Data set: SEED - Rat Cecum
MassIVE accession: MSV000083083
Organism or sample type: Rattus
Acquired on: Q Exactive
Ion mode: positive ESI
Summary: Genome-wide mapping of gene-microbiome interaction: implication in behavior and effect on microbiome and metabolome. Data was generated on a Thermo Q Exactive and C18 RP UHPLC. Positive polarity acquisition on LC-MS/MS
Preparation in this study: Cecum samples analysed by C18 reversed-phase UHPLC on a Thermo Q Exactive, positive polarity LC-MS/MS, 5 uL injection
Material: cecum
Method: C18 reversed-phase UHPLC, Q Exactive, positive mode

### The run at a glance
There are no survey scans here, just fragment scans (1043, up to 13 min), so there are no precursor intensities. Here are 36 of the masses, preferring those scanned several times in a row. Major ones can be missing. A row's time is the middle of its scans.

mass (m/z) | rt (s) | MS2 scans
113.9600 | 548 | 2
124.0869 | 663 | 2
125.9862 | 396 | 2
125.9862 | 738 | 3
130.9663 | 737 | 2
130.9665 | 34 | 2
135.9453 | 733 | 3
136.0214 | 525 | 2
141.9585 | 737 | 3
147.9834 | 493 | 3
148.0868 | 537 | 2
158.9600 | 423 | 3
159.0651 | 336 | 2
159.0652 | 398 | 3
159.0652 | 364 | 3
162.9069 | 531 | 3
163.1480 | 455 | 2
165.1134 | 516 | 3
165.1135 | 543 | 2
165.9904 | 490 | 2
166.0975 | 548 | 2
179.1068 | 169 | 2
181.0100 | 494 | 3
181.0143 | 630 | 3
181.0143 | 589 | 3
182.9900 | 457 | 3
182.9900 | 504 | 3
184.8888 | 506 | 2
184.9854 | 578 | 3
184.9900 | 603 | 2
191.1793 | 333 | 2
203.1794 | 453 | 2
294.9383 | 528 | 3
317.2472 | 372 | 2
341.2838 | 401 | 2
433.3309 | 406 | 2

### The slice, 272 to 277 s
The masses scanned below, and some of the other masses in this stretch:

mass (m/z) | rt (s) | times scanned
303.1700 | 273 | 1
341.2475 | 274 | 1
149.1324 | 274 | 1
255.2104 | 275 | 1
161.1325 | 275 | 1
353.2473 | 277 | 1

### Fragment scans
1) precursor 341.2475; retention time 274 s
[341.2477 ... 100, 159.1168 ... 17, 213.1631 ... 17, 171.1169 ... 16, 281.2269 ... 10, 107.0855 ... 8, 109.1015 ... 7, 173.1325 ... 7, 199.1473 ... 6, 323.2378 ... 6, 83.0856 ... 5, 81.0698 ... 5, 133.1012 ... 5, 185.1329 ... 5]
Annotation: Ion formula C23H33O2+; adduct and structure open. Confidence 0.99.
Peak formulas, by exact mass: m/z 341.2477 precursor; m/z 323.2378 C23H31O+ (loss of H2O); m/z 281.2269 C21H29+ (loss of C2H4O2); m/z 213.1631 C16H21+; m/z 199.1473 C15H19+; m/z 185.1329 C14H17+; m/z 173.1325 C13H17+; m/z 171.1169 C13H15+; m/z 159.1168 C12H15+; m/z 133.1012 C10H13+; m/z 109.1015 C8H13+; m/z 107.0855 C8H11+; m/z 83.0856 C6H11+; m/z 81.0698 C6H9+

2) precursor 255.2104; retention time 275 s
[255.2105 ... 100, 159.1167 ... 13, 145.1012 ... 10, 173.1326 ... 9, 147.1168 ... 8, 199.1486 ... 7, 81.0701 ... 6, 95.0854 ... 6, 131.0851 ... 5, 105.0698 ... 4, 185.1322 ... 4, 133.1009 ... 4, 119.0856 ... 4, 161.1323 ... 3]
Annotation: Ion formula C19H27+; adduct and structure open. Confidence 1.00. Likely class: Steroids and steroid derivatives.
Peak formulas, by exact mass: m/z 255.2105 precursor; m/z 199.1486 C15H19+ (loss of C4H8); m/z 185.1322 C14H17+ (loss of C5H10); m/z 173.1326 C13H17+ (loss of C6H10); m/z 161.1323 C12H17+ (loss of C7H10); m/z 159.1167 C12H15+ (loss of C7H12); m/z 147.1168 C11H15+; m/z 145.1012 C11H13+; m/z 133.1009 C10H13+; m/z 131.0851 C10H11+; m/z 119.0856 C9H11+; m/z 105.0698 C8H9+; m/z 95.0854 C7H11+; m/z 81.0701 C6H9+

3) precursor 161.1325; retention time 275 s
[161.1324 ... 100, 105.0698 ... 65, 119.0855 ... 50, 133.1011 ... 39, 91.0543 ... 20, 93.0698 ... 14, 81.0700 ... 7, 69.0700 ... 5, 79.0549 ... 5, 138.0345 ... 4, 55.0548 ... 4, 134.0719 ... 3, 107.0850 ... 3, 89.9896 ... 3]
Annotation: Ion formula C12H17+; adduct and structure open. Confidence 0.99.
Peak formulas, by exact mass: m/z 161.1324 precursor; m/z 133.1011 C10H13+ (loss of C2H4); m/z 119.0855 C9H11+ (loss of C3H6); m/z 107.0850 C8H11+ (loss of C4H6); m/z 105.0698 C8H9+ (loss of C4H8); m/z 93.0698 C7H9+ (loss of C5H8); m/z 91.0543 C7H7+ (loss of C5H10); m/z 81.0700 C6H9+ (loss of C6H8); m/z 79.0549 C6H7+ (loss of C6H10); m/z 69.0700 C5H9+ (loss of C7H8); m/z 55.0548 C4H7+

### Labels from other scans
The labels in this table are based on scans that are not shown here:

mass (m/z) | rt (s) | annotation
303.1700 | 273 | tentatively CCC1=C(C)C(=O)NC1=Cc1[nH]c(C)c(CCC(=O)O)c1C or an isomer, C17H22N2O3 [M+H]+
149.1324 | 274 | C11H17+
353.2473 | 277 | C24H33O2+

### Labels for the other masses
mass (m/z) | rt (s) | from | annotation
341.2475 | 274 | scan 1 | C23H33O2+
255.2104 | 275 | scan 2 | C19H27+
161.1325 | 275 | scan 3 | C12H17+